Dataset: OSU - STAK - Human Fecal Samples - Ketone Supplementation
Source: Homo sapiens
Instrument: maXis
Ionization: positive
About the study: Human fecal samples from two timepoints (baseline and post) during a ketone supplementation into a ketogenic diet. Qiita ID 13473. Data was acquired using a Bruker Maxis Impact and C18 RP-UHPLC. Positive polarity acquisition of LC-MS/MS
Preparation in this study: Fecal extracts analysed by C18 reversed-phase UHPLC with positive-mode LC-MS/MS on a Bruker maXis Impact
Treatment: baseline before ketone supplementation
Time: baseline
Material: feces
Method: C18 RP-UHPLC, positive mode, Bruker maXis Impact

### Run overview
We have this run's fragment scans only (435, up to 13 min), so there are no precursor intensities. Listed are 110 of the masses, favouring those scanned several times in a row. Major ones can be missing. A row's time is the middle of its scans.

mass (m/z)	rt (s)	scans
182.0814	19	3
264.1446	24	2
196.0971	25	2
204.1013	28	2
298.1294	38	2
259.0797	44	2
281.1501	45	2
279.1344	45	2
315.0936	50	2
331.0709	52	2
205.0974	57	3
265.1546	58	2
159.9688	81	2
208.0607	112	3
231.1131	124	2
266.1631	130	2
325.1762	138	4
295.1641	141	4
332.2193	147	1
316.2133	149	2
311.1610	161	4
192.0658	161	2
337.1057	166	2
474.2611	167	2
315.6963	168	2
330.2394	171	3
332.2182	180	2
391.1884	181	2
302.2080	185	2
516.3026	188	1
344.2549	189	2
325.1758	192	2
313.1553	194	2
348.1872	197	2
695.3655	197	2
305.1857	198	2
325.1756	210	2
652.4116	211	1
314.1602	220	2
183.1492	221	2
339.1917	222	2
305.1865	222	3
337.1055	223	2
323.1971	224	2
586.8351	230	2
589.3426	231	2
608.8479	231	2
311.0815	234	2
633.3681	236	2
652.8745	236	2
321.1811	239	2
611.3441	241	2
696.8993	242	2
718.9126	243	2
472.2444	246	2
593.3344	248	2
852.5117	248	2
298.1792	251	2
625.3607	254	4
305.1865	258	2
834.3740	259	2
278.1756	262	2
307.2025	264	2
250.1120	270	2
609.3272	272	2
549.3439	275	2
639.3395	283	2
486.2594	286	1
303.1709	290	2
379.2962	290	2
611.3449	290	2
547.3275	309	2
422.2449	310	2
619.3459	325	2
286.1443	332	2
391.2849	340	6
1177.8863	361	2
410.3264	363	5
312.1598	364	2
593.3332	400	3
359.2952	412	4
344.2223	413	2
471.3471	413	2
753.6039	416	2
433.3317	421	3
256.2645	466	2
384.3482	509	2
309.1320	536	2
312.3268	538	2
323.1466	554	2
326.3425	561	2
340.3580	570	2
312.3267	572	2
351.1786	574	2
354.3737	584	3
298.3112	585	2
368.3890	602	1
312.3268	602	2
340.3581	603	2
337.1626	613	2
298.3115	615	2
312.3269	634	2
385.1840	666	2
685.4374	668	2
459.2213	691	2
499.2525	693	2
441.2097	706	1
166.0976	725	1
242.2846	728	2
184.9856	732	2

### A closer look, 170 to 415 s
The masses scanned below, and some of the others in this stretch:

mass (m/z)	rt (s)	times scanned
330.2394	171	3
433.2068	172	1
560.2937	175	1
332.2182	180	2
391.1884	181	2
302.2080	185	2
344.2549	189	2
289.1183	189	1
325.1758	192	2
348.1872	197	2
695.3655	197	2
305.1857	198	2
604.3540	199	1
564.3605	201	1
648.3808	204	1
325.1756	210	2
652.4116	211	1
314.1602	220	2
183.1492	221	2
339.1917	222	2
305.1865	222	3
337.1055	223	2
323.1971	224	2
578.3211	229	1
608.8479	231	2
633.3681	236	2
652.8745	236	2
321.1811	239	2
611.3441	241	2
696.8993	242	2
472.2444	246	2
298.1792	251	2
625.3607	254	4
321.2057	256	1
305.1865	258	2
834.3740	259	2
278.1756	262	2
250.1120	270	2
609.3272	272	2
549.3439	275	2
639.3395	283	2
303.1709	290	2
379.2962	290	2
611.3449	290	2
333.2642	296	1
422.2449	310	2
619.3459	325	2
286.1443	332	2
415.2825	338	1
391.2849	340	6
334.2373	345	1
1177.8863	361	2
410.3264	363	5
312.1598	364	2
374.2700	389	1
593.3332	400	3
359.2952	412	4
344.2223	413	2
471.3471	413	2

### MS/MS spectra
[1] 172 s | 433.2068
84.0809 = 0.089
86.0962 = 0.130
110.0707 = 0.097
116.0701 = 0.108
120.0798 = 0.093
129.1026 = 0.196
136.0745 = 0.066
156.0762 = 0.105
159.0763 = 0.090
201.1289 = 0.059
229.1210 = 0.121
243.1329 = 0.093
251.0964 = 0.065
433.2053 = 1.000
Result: Small ions: 159.0763 C6H11N2O3+, 156.0762 C6H10N3O2+, 129.1026 C6H13N2O+, 120.0798 C8H10N+, 116.0701 C5H10NO2+, 110.0707 C5H8N3+, 86.0962 C5H12N+, 84.0809 C5H10N+.

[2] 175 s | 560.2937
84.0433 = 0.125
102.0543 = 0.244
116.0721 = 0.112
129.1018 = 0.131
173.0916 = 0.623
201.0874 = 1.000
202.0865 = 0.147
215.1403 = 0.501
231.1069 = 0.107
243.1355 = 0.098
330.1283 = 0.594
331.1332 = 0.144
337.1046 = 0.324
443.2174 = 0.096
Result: Best ion formula, uncertain: C24H42N5O10+.
Peak assignments: 102.0543 C4H8NO2+ | 129.1018 C6H13N2O+ | 173.0916 C7H13N2O3+ | 201.0874 C8H13N2O4+ | 202.0865 C12H12NO2+ | 215.1403 C13H17N3+• | 330.1283 C13H20N3O7+

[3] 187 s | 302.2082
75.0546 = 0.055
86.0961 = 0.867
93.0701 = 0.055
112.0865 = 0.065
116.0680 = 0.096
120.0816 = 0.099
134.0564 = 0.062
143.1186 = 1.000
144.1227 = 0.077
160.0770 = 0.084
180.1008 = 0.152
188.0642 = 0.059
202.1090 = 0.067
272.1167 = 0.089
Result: C14H28N3O4+; most likely C14H27N3O4 as [M+H]+. No structure assigned.
Ranked candidates for C14H27N3O4 [M+H]+: Gly-Ile-Ile, CCC(C)C(NC(=O)C(NC(=O)CN)C(C)CC)C(=O)O: 7% | Gly-Leu-Ile, CCC(C)C(NC(=O)C(CC(C)C)NC(=O)CN)C(=O)O: 4% | Gly-Ile-Leu, CCC(C)C(NC(=O)CN)C(=O)NC(CC(C)C)C(=O)O: 3% | none of these: 86%
Peak assignments: 75.0546 C2H7N2O+ | 86.0961 C5H12N+ | 93.0701 C7H9+ | 112.0865 C5H10N3+ (C9H18O4 lost) | 120.0816 C8H10N+ | 134.0564 C3H8N3O3+ (C11H20O lost) | 143.1186 C7H15N2O+ (C7H13NO3 lost)

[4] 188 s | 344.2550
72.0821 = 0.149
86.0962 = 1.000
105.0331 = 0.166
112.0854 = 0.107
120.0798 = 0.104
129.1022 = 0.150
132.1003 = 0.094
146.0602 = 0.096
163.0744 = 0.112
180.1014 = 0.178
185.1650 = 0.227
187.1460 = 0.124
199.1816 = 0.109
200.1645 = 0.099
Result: Ion formula C17H34N3O4+; adduct and structure open.
Ranked candidates for C17H33N3O4 [M+H]+: Leu-Val-Ile, CCC(C)C(NC(=O)C(NC(=O)C(N)CC(C)C)C(C)C)C(=O)O: 10% | Ile-Val-Ile, CCC(C)C(N)C(=O)NC(C(=O)NC(C(=O)O)C(C)CC)C(C)C: 4% | none of these: 86%
Peak assignments: 86.0962 C5H12N+ | 105.0331 C7H5O+ | 120.0798 C8H10N+ | 129.1022 C6H13N2O+ | 146.0602 C9H8NO+ | 163.0744 C10H11O2+ | 180.1014 C10H14NO2+ | 185.1650 C10H21N2O+ (C7H13NO3 lost) | 200.1645 C11H22NO2+ (C6H12N2O2 lost)

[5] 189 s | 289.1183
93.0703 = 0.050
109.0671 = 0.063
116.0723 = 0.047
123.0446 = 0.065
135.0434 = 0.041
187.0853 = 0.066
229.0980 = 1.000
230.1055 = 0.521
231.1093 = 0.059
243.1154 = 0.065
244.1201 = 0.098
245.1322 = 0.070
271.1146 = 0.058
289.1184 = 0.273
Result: C15H17N2O4+; most likely C15H16N2O4 as [M+H]+. No structure assigned.
Peak assignments: 93.0703 C7H9+ (C8H8N2O4 lost) | 123.0446 C7H7O2+ (C8H10N2O2 lost) | 135.0434 C8H7O2+ (C7H10N2O2 lost) | 187.0853 C11H11N2O+ (C4H6O3 lost) | 229.0980 C13H13N2O2+ (C2H4O2 lost) | 230.1055 C13H14N2O2+• | 289.1184 precursor

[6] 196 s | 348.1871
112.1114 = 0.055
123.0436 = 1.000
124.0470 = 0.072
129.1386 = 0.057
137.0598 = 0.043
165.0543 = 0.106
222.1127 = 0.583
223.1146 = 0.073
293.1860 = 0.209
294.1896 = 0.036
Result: Small ions: 129.1386 C7H17N2+, 112.1114 C7H14N+.

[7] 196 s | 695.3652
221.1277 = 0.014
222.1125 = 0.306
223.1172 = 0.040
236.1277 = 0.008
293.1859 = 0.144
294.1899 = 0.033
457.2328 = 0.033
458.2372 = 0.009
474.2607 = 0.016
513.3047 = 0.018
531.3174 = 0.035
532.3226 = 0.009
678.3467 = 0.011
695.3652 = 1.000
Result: C37H51N4O9+; most likely C37H50N4O9 as [M+H]+. No structure assigned. Likely class: Phenols.
Ranked candidates for C37H50N4O9 [M+H]+: NCCCN(CCCCN(CCCNC(=O)CCc1ccc(O)c(O)c1)C(=O)CCc1ccc(O)c(O)c1)C(=O)CCc1ccc(O)c(O)c1: 19% | O=C(CCc1ccc(O)c(O)c1)NCCCNCCCCN(CCCNC(=O)CCc1ccc(O)c(O)c1)C(=O)CCc1ccc(O)c(O)c1 (in silico): 19% | none of these: 62%
Peak assignments: 221.1277 C12H17N2O2+ | 222.1125 C12H16NO3+ | 293.1859 C16H25N2O3+ | 457.2328 C25H33N2O6+ | 531.3174 C28H43N4O6+ (C9H8O3 lost) | 695.3652 precursor

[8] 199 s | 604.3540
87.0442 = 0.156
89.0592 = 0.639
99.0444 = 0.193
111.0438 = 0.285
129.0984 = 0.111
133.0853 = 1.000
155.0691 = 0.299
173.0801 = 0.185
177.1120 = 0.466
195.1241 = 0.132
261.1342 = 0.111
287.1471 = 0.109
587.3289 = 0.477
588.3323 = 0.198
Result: C26H54NO14+; most likely C26H50O14 as [M+NH4]+. No structure assigned.
Peak assignments: 87.0442 C4H7O2+ | 89.0592 C4H9O2+ | 99.0444 C5H7O2+ | 111.0438 C6H7O2+ | 133.0853 C6H13O3+ | 155.0691 C8H11O3+ | 173.0801 C8H13O4+ | 177.1120 C8H17O4+ | 195.1241 C11H17NO2+• | 261.1342 C12H21O6+ | 287.1471 C14H23O6+ | 587.3289 C26H51O14+ (NH3 lost)

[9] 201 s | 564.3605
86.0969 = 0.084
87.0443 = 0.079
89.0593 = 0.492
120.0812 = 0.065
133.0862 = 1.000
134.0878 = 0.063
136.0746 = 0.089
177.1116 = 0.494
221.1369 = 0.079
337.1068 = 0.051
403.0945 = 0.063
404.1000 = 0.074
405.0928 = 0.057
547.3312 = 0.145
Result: Ion formula C24H54NO13+; adduct and structure open. Likely class: Organooxygen compounds.
Peak assignments: 87.0443 C4H7O2+ | 89.0593 C4H9O2+ | 133.0862 C6H13O3+ | 177.1116 C8H17O4+ | 221.1369 C10H21O5+ | 547.3312 C24H51O13+ (NH3 lost)

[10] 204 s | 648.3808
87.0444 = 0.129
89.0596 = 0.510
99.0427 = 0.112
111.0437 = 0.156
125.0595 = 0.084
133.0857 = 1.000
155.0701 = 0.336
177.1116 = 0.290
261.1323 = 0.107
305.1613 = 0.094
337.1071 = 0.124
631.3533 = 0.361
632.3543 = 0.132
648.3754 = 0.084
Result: C28H58NO15+; most likely C28H54O15 as [M+NH4]+. No structure assigned.
Ranked candidates for C28H54O15 [M+NH4]+: OCCOCCOCCOCCOCCOCCOC1COC2C(OCCOCCOCCOCCOCCO)COC12 (in silico): 8% | O=C(O)CCCCC(=O)OCCOCCOCCOCCOCCOCCOCCOCCOCCOCCOCCO: 5% | none of these: 87%
Peak assignments: 87.0444 C4H7O2+ | 89.0596 C4H9O2+ | 111.0437 C6H7O2+ | 125.0595 C7H9O2+ | 133.0857 C6H13O3+ | 155.0701 C8H11O3+ | 177.1116 C8H17O4+ | 261.1323 C12H21O6+ | 337.1071 C20H17O5+ | 631.3533 C28H55O15+ (NH3 lost) | 648.3754 precursor

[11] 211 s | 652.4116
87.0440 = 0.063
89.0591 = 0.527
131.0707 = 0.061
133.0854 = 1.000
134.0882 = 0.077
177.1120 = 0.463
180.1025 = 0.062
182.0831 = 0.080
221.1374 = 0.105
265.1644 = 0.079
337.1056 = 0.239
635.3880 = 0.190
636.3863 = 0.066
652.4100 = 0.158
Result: Ion formula C28H62NO15+; adduct and structure open. Likely class: Organooxygen compounds.
Peak assignments: 87.0440 C4H7O2+ | 89.0591 C4H9O2+ | 131.0707 C6H11O3+ | 133.0854 C6H13O3+ | 177.1120 C8H17O4+ | 180.1025 C10H14NO2+ | 221.1374 C10H21O5+ | 265.1644 C12H25O6+ | 635.3880 C28H59O15+ (NH3 lost) | 652.4100 precursor

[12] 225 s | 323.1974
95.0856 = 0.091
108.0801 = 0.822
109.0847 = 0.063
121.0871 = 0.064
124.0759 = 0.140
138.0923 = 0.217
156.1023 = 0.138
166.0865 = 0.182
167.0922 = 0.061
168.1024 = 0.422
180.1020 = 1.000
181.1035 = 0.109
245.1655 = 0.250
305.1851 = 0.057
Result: Best ion formula, uncertain: C17H27N2O4+.
Peak assignments: 95.0856 C7H11+ | 108.0801 C7H10N+ | 124.0759 C7H10NO+ (C10H17NO3 lost) | 156.1023 C8H14NO2+ (C9H13NO2 lost) | 166.0865 C9H12NO2+ (C8H15NO2 lost) | 168.1024 C9H14NO2+ (C8H13NO2 lost) | 180.1020 C10H14NO2+ (C7H13NO2 lost) | 245.1655 C15H21N2O+ (C2H6O3 lost) | 305.1851 C17H25N2O3+ (H2O lost)

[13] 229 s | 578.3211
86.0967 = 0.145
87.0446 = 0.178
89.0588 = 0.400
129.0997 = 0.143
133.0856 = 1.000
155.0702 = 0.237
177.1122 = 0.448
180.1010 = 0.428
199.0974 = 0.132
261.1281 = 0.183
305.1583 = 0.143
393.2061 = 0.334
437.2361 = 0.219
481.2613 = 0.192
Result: Small ions: 89.0588 C4H9O2+, 87.0446 C4H7O2+, 86.0967 C5H12N+.

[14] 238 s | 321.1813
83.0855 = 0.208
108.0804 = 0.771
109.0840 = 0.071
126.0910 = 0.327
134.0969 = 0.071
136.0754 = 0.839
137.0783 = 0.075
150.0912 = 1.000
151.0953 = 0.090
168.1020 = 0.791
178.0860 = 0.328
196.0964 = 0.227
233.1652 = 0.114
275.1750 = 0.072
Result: C17H25N2O4+; most likely C17H24N2O4 as [M+H]+. No structure assigned.
Peak assignments: 83.0855 C6H11+ | 108.0804 C7H10N+ | 126.0910 C7H12NO+ (C10H13NO3 lost) | 134.0969 C9H12N+ (C8H13NO4 lost) | 136.0754 C8H10NO+ (C9H15NO3 lost) | 150.0912 C9H12NO+ (C8H13NO3 lost) | 168.1020 C9H14NO2+ (C8H11NO2 lost) | 178.0860 C10H12NO2+ (C7H13NO2 lost) | 196.0964 C10H14NO3+ (C7H11NO lost) | 233.1652 C14H21N2O+ (C3H4O3 lost) | 275.1750 C16H23N2O2+ (CH2O2 lost)

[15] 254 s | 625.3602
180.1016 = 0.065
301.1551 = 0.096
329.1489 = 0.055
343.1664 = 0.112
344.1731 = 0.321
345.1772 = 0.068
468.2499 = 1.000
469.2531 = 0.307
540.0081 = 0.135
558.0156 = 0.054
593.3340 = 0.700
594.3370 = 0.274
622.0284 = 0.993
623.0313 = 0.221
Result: C34H49N4O7+; most likely C34H48N4O7 as [M+H]+. No structure assigned. Likely class: Tetrapyrroles and derivatives.
Peak assignments: 180.1016 C10H14NO2+ | 301.1551 C17H21N2O3+ | 329.1489 C18H21N2O4+ | 343.1664 C19H23N2O4+ | 344.1731 C19H24N2O4+• | 468.2499 C26H34N3O5+ (C8H15NO2 lost) | 593.3340 C33H45N4O6+ (CH4O lost)

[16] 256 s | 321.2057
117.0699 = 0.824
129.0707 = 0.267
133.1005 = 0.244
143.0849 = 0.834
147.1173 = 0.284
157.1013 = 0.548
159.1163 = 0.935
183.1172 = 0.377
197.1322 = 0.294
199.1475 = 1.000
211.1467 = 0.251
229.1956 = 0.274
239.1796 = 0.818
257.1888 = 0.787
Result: Level 3: related to the [M+H]+ ion of 8-hydroxy-4-(propan-2-ylidene)-10-oxatricyclo[7.2.1.01,5]dodecane-8-carboxylic acid, CC(C)=C1CCC23COC(C2)C(O)(C(=O)O)CCC13, with +C4H6 (+54.0470 Da). Ion C19H29O4+, neutral C19H28O4. The formula is firmer than the structure.
Peak assignments: 117.0699 C9H9+ | 133.1005 C10H13+ (C9H16O4 lost) | 143.0849 C11H11+ (C8H18O4 lost) | 147.1173 C11H15+ (C8H14O4 lost) | 157.1013 C12H13+ (C7H16O4 lost) | 159.1163 C12H15+ (C7H14O4 lost) | 199.1475 C15H19+ (C4H10O4 lost) | 211.1467 C16H19+ | 229.1956 C17H25+ (C2H4O4 lost) | 239.1796 C18H23+ | 257.1888 C18H25O+ (CH2O2 + H2O lost)

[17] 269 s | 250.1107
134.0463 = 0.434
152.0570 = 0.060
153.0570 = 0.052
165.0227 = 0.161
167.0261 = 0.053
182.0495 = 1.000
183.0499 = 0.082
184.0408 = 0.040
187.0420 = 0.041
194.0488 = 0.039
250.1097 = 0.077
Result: C11H16N5S+; most likely C11H15N5S as [M+H]+. No structure assigned. Likely class: Imidazopyrimidines.
Ranked candidates for C11H15N5S [M+H]+: N-(3-methylbut-2-enyl)-2-methylsulfanyl-7H-purin-6-amine, CSc1nc(NCC=C(C)C)c2[nH]cnc2n1: 34% | none of these: 66%
Peak assignments: 134.0463 C5H4N5+ (C6H12S lost) | 165.0227 C6H5N4S+ (C5H11N lost) | 182.0495 C6H8N5S+ (C5H8 lost) | 250.1097 precursor

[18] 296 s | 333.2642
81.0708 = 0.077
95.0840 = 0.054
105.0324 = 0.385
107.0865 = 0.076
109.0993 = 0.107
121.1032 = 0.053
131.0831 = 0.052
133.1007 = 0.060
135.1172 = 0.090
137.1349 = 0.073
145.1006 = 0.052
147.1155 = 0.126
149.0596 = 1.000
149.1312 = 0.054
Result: Small ions: 133.1007 C10H13+.

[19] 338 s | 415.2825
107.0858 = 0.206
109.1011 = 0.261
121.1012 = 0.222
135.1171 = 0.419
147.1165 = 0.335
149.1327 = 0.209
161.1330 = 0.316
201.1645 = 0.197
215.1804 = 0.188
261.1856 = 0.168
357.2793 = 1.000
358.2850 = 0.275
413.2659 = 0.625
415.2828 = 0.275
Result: [M+Na]+, C24H40O4, O=C(O)CCC(C)C1CCC2C3CCC4CC(O)CCC4(C)C3CC(O)C12C, Deoxycholic acid [level 2] Could also be ChenoDeoxyCholic acid (CC(CCC(=O)O)C1CCC2C3C(O)CC4CC(O)CCC4(C)C3CCC12C). Belongs to Lipids and lipid-like molecules / Steroids and steroid derivatives.
Peak assignments: 107.0858 C8H11+ | 109.1011 C8H13+ | 121.1012 C9H13+ | 135.1171 C10H15+ | 147.1165 C11H15+ | 149.1327 C11H17+ | 161.1330 C12H17+ | 201.1645 C15H21+ | 215.1804 C16H23+ | 261.1856 C17H25O2+ (C7H15NaO2 lost) | 357.2793 C24H37O2+ | 415.2828 precursor

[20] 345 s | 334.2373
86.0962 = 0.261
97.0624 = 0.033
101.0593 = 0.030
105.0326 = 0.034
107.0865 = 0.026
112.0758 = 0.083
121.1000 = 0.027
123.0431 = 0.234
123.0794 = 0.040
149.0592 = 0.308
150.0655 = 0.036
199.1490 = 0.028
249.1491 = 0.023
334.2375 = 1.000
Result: C20H32NO3+; most likely C20H31NO3 as [M+H]+. No structure assigned.
Ranked candidates for C20H31NO3 [M+H]+: O=C(CCCCCCCCc1ccc(O)c(O)c1)N1CCCCC1 (in silico): 22% | none of these: 78%
Peak assignments: 86.0962 C5H12N+ | 101.0593 C5H9O2+ | 105.0326 C7H5O+ | 112.0758 C6H10NO+ | 121.1000 C9H13+ | 123.0431 C7H7O2+ | 123.0794 C8H11O+ | 149.0592 C9H9O2+ (C11H23NO lost) | 199.1490 C15H19+ (C5H13NO3 lost) | 249.1491 C15H21O3+ (C5H11N lost) | 334.2375 precursor

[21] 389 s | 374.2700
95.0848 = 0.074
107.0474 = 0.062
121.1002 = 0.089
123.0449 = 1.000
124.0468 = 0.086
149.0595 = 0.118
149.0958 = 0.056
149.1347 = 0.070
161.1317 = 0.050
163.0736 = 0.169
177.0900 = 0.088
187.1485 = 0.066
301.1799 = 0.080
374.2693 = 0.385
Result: Ion formula C23H36NO3+; adduct and structure open. Likely class: Phenols.
Peak assignments: 95.0848 C7H11+ | 121.1002 C9H13+ | 123.0449 C7H7O2+ | 149.0595 C9H9O2+ | 149.0958 C10H13O+ | 161.1317 C12H17+ | 177.0900 C11H13O2+ (C12H23NO lost) | 187.1485 C14H19+ (C9H17NO3 lost) | 301.1799 C19H25O3+ (C4H11N lost) | 374.2693 precursor

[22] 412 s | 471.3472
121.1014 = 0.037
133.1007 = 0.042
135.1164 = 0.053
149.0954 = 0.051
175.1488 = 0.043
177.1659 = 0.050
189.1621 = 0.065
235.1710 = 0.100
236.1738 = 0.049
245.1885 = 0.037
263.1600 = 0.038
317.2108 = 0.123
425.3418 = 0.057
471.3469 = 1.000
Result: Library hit: enoxolone; C30H46O4; [M+H]+; C1CC2(C)CCC(C)(C(=O)O)CC2C2=CC(=O)C3C4(C)CCC(O)C(C)(C)C4CCC3(C)C12C. Ambiguous: CC1(C(=O)O)CCC2(C)CCC3(C)C(=C2C1)CC(=O)C1C2(C)CCC(O)C(C)(C)C2CCC13C fits too. (Lipids and lipid-like molecules / Prenol lipids).
Peak assignments: 121.1014 C9H13+ | 133.1007 C10H13+ | 135.1164 C10H15+ | 149.0954 C10H13O+ | 175.1488 C13H19+ | 317.2108 C20H29O3+ (C10H18O lost) | 425.3418 C29H45O2+ (CH2O2 lost) | 471.3469 precursor

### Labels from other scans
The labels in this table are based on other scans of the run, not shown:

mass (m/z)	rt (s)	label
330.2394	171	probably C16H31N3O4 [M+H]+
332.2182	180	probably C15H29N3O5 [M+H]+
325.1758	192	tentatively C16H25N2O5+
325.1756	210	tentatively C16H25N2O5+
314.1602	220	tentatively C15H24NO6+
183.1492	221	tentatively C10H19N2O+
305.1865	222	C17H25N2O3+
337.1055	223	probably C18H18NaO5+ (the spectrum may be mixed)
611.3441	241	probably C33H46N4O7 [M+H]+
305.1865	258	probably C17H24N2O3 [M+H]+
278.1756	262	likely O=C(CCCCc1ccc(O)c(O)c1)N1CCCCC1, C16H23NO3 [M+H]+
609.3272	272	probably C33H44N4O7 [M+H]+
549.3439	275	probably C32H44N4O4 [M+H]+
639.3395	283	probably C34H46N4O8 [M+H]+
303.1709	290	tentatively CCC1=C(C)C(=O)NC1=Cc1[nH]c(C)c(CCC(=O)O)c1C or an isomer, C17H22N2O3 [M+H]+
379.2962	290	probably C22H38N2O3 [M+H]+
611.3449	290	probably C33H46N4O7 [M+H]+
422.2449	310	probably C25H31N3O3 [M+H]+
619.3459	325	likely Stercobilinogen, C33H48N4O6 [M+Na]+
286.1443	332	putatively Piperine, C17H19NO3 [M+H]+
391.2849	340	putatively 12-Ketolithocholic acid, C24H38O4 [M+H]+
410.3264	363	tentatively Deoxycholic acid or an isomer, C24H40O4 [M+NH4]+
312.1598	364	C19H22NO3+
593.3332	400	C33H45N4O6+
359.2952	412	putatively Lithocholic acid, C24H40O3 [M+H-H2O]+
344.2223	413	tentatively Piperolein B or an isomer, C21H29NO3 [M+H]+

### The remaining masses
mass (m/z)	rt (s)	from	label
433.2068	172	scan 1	not assigned
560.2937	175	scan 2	tentatively C24H42N5O10+
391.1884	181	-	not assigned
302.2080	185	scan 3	probably C14H27N3O4 [M+H]+
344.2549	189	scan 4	C17H34N3O4+
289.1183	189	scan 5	probably C15H16N2O4 [M+H]+
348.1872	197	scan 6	not assigned
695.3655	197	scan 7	probably C37H50N4O9 [M+H]+
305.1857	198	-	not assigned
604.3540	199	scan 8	probably C26H50O14 [M+NH4]+
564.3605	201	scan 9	C24H54NO13+
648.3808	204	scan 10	probably C28H54O15 [M+NH4]+
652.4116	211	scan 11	C28H62NO15+
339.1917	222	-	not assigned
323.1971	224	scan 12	tentatively C17H27N2O4+
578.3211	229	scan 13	not assigned
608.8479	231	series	probably an ethoxylated polymer, one of a series 44.026 Da apart in neutral mass
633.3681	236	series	probably an ethoxylated polymer, one of a series 44.026 Da apart in neutral mass
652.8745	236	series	probably an ethoxylated polymer, one of a series 44.026 Da apart in neutral mass
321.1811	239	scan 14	probably C17H24N2O4 [M+H]+
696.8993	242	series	probably an ethoxylated polymer, one of a series 44.026 Da apart in neutral mass
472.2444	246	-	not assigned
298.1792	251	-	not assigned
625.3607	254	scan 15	probably C34H48N4O7 [M+H]+
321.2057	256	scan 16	probably C19H28O4 [M+H]+
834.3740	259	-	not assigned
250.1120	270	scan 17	probably C11H15N5S [M+H]+
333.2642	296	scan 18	not assigned
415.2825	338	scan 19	putatively Deoxycholic acid or an isomer, C24H40O4 [M+Na]+
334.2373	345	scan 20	probably C20H31NO3 [M+H]+
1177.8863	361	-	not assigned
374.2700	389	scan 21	C23H36NO3+
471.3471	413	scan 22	putatively enoxolone or an isomer, C30H46O4 [M+H]+